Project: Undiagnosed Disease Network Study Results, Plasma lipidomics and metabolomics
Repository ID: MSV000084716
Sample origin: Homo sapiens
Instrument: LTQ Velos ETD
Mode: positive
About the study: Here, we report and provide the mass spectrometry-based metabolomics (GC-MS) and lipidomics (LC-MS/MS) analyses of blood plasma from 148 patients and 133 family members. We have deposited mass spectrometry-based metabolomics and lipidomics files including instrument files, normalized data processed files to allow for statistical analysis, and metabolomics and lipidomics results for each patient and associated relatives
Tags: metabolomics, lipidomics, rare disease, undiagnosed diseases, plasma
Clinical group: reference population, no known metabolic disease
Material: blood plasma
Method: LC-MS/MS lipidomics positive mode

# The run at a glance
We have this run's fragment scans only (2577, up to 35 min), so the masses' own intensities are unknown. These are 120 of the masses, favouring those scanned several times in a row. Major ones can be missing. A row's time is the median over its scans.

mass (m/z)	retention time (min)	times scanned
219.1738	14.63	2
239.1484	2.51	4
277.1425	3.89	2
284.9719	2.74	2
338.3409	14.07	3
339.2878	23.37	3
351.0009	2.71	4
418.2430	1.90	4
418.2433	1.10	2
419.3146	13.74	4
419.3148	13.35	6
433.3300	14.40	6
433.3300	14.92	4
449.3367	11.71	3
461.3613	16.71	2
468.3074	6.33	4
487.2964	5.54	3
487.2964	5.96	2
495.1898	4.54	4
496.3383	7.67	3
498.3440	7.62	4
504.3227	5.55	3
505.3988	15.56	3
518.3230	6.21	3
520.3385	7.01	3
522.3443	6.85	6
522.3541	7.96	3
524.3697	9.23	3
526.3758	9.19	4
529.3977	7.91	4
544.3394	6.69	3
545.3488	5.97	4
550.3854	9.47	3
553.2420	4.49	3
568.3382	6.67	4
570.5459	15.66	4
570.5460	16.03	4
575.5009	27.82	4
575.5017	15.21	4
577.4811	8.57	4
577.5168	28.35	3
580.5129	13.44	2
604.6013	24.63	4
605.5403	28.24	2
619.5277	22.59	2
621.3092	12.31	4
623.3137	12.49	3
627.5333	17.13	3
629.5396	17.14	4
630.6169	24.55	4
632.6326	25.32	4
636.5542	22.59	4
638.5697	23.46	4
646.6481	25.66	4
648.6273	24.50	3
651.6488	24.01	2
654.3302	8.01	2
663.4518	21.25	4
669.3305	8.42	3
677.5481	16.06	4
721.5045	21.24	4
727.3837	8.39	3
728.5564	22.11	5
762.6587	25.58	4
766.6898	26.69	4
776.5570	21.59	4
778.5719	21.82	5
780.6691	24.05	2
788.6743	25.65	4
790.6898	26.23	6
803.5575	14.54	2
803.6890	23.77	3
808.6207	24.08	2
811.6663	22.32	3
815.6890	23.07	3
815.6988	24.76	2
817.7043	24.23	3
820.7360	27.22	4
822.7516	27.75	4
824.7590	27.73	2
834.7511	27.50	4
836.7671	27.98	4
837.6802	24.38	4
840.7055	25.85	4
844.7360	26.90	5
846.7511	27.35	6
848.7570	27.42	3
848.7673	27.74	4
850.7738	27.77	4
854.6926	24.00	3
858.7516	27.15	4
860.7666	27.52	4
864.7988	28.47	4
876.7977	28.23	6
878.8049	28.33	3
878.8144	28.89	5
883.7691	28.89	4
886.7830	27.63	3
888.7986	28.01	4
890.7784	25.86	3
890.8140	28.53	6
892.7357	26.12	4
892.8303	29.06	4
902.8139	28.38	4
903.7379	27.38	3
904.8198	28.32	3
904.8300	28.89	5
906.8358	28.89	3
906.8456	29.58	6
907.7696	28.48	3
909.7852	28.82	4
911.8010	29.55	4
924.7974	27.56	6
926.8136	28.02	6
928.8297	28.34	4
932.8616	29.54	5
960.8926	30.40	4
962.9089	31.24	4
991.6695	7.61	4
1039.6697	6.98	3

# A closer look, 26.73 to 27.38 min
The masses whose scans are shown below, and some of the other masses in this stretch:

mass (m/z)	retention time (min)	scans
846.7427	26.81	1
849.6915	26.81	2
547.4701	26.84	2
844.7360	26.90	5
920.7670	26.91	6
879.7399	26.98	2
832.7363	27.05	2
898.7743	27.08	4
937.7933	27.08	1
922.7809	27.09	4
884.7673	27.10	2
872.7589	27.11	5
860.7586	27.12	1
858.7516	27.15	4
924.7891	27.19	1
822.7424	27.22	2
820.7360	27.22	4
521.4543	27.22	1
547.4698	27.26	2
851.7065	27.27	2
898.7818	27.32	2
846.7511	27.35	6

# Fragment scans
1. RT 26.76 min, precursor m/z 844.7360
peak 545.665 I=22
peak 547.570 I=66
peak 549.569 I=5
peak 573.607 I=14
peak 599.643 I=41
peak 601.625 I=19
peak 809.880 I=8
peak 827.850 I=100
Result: Tentative composition C53H98NO6+.

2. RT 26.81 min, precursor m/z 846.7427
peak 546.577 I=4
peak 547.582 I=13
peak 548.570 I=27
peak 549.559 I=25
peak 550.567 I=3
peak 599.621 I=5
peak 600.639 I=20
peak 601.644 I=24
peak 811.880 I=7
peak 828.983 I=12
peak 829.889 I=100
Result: Tentative composition C53H98NO6+. The selected precursor is its M+2 isotope peak.

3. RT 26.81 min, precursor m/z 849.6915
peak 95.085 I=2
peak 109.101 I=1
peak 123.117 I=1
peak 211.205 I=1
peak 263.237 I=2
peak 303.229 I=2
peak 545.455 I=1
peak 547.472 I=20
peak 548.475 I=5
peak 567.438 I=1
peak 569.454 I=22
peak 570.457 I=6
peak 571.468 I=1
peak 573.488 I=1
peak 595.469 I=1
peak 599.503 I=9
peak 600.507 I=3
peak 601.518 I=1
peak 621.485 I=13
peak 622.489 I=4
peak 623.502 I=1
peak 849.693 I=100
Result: Tentative composition C53H94NaO6+.
Peak assignments: 95.085 C7H11+; 109.101 C8H13+; 123.117 C9H15+; 211.205 C14H27O+; 263.237 C18H31O+; 303.229 C18H32NaO2+; 547.472 C35H63O4+; 599.503 C39H67O4+; 621.485 C39H66NaO4+; 849.693 precursor

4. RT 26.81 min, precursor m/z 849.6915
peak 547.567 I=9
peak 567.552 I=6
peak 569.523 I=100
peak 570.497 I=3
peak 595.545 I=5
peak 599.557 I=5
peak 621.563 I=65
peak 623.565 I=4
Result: Composition C53H94NaO6+; not identified further. A better scan would help confirm this.

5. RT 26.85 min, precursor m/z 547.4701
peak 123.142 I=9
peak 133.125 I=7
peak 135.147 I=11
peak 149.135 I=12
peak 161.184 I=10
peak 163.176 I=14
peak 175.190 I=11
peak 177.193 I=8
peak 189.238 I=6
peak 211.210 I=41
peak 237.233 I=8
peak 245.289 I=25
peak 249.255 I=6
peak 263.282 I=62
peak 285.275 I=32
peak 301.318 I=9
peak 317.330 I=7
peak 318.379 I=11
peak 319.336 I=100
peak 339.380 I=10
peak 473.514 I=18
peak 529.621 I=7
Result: Tentative composition C35H63O4+.

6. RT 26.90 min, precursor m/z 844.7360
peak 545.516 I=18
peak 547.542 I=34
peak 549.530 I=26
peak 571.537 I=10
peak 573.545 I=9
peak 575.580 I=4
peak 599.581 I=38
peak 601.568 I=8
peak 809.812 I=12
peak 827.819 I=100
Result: Composition C53H98NO6+; not identified further. A better scan would help confirm this.

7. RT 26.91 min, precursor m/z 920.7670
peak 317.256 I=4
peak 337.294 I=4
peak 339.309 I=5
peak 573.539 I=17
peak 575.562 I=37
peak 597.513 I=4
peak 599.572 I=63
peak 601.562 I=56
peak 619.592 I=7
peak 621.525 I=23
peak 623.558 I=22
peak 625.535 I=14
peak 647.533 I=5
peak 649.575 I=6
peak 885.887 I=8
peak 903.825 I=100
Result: Tentative composition C59H102NO6+.

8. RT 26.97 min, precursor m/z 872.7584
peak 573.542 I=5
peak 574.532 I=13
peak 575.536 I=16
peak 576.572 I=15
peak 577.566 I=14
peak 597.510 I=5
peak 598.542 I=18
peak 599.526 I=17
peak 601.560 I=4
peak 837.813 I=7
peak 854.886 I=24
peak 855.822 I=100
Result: Composition C55H100NO6+; not identified further. The selected precursor is its M+2 isotope peak.

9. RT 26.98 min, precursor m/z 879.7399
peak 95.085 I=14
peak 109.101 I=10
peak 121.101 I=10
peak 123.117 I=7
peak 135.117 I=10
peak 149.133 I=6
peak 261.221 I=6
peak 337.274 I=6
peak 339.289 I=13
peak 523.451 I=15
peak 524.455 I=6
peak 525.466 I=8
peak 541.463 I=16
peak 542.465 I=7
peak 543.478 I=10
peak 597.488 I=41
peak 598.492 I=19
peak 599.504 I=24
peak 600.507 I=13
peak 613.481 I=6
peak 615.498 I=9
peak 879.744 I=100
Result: Tentative composition C57H99O6+.
Peak assignments: 95.085 C7H11+; 109.101 C8H13+; 121.101 C9H13+; 123.117 C9H15+; 135.117 C10H15+; 149.133 C11H17+; 261.221 C18H29O+; 337.274 C21H37O3+; 339.289 C21H39O3+; 523.451 C36H59O2+; 525.466 C36H61O2+; 541.463 C36H61O3+; 543.478 C36H63O3+; 597.488 C39H65O4+; 599.504 C39H67O4+; 613.481 C39H65O5+; 615.498 C39H67O5+; 879.744 precursor

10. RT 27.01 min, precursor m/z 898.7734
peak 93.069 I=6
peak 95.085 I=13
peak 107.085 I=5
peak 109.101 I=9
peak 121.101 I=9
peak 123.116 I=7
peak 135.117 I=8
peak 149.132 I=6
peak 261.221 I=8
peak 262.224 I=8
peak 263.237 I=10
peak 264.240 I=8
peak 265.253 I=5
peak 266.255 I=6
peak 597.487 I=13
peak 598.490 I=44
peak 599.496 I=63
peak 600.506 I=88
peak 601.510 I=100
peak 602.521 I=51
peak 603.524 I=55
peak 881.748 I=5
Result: Composition C57H102NO6+; not identified further. The selected precursor is its M+2 isotope peak.

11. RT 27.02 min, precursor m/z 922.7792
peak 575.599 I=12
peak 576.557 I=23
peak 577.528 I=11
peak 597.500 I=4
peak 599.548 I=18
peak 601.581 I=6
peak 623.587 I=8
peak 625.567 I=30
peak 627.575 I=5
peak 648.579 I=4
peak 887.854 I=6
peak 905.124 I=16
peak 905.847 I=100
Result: Composition C59H104NO6+; not identified further. A better scan would help confirm this. Much of the strong signal is not assigned to this ion.

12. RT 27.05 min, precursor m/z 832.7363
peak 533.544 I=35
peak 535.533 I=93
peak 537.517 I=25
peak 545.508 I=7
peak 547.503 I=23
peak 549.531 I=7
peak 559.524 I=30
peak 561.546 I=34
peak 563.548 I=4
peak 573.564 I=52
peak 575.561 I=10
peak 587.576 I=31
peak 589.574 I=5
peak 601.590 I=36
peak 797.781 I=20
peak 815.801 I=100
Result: Tentative composition C52H98NO6+.

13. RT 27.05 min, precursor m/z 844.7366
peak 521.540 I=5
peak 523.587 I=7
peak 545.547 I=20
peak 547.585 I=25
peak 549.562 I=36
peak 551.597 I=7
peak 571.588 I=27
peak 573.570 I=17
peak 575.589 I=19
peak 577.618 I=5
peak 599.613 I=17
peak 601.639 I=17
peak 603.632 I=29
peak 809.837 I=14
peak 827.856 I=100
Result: Tentative composition C53H98NO6+.

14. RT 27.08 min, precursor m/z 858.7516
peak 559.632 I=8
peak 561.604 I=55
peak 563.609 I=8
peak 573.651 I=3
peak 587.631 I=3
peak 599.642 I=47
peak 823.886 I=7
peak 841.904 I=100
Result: Composition C54H100NO6+; not identified further. A better scan would help confirm this.

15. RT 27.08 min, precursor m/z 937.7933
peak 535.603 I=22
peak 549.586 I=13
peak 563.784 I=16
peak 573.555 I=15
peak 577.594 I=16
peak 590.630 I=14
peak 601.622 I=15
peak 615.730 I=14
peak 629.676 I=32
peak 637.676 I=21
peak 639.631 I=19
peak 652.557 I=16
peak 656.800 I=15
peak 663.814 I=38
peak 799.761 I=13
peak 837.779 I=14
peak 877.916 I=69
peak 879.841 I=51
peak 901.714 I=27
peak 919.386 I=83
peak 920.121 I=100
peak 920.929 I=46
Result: Tentative composition C59H105N2O6+. This ion alone may not settle the call.

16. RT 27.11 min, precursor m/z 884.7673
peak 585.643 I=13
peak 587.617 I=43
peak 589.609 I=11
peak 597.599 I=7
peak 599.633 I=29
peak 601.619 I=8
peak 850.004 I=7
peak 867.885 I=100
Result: Tentative composition C56H102NO6+. Much of the strong signal is not assigned to this ion.

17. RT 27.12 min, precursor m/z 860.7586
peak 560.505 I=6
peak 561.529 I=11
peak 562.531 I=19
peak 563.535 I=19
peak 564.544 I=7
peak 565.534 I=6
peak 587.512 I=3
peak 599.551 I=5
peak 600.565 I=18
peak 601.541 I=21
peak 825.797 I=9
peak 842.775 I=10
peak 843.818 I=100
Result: Tentative composition C54H100NO6+. The selected precursor is its M+2 isotope peak.

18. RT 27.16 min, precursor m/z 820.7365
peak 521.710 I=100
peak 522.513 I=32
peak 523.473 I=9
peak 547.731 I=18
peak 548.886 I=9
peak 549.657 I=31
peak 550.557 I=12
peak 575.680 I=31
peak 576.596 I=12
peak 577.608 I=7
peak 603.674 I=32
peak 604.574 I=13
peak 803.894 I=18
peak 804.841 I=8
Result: Tentative composition C51H98NO6+.

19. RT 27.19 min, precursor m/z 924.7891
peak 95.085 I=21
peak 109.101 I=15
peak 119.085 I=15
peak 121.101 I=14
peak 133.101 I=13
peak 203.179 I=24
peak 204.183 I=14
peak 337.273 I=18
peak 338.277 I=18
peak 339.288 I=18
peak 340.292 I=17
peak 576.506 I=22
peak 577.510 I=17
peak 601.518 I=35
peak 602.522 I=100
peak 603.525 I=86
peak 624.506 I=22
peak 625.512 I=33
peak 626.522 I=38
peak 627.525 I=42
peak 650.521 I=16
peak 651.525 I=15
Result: Composition C59H104NO6+; not identified further. The selected precursor is its M+2 isotope peak.

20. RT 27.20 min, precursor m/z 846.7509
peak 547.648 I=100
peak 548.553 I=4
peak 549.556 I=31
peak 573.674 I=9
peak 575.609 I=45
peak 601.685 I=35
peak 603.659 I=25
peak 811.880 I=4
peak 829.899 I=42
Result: Tentative composition C53H100NO6+.

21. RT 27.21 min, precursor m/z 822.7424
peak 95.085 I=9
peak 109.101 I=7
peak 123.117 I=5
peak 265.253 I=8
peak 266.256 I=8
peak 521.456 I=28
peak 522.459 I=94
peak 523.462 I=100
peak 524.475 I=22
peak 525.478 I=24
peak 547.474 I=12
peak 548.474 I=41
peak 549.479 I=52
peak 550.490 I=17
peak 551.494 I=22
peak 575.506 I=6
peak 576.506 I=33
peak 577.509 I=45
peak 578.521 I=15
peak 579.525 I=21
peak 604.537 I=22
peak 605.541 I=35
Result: Tentative composition C51H98NO6+. The selected precursor is its M+2 isotope peak.

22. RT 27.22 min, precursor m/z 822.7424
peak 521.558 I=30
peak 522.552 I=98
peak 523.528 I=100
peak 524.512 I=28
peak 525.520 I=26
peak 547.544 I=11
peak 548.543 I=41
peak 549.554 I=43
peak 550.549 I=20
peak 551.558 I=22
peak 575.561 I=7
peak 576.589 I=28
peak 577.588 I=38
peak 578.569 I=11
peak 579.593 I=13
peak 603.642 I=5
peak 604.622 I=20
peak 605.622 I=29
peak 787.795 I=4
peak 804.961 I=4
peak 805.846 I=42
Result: Tentative composition C51H98NO6+. The selected precursor is its M+2 isotope peak.

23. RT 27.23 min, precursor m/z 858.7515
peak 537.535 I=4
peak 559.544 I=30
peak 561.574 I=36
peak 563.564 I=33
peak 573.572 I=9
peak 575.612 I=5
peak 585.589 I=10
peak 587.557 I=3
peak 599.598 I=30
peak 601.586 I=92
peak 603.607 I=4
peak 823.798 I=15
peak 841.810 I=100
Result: Tentative composition C54H100NO6+.

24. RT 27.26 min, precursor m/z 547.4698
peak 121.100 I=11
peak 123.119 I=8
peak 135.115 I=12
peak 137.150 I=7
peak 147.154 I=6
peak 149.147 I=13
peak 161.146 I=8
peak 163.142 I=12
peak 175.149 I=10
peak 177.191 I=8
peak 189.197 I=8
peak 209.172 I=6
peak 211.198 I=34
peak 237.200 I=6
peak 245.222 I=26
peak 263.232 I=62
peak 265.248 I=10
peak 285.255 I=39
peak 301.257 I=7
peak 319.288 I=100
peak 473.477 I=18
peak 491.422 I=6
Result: Composition C35H63O4+; not identified further. A better scan would help confirm this.

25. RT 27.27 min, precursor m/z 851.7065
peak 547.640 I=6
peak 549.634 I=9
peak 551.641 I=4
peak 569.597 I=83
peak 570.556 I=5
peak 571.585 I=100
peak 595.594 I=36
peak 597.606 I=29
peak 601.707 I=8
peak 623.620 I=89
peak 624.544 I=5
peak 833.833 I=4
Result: Composition C53H96NaO6+; not identified further. A better scan would help confirm this.

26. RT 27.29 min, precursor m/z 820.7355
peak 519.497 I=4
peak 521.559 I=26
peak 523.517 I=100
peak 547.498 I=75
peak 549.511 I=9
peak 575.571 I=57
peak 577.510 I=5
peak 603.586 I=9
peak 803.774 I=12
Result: Composition C51H98NO6+; not identified further. A better scan would help confirm this.

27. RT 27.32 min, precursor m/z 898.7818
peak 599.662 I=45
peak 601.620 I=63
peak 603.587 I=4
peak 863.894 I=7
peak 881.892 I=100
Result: Tentative composition C57H104NO6+. A better scan would help confirm this.

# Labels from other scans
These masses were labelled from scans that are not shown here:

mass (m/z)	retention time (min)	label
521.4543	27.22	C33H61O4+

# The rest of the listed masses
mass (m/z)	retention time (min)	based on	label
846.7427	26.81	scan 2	perhaps an isotope peak of C53H98NO6+
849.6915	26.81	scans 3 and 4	tentatively C53H94NaO6+
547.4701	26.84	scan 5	tentatively C35H63O4+
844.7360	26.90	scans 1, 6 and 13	tentatively C53H98NO6+
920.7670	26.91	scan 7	tentatively C59H102NO6+
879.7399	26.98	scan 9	tentatively C57H99O6+
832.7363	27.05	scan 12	tentatively C52H98NO6+
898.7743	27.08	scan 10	perhaps an isotope peak of C57H102NO6+
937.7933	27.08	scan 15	tentatively C59H105N2O6+
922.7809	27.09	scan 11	probably C59H104NO6+ (the spectrum may be mixed)
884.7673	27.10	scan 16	tentatively C56H102NO6+ (the spectrum may be mixed)
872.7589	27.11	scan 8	perhaps an isotope peak of C55H100NO6+
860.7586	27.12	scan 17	perhaps an isotope peak of C54H100NO6+
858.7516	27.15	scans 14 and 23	probably C54H100NO6+
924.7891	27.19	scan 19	perhaps an isotope peak of C59H104NO6+
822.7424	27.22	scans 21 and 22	perhaps an isotope peak of C51H98NO6+
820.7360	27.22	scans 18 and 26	tentatively C51H98NO6+
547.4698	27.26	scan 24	probably C35H63O4+
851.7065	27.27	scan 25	probably C53H96NaO6+
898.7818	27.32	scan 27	tentatively C57H104NO6+
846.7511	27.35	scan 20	tentatively C53H100NO6+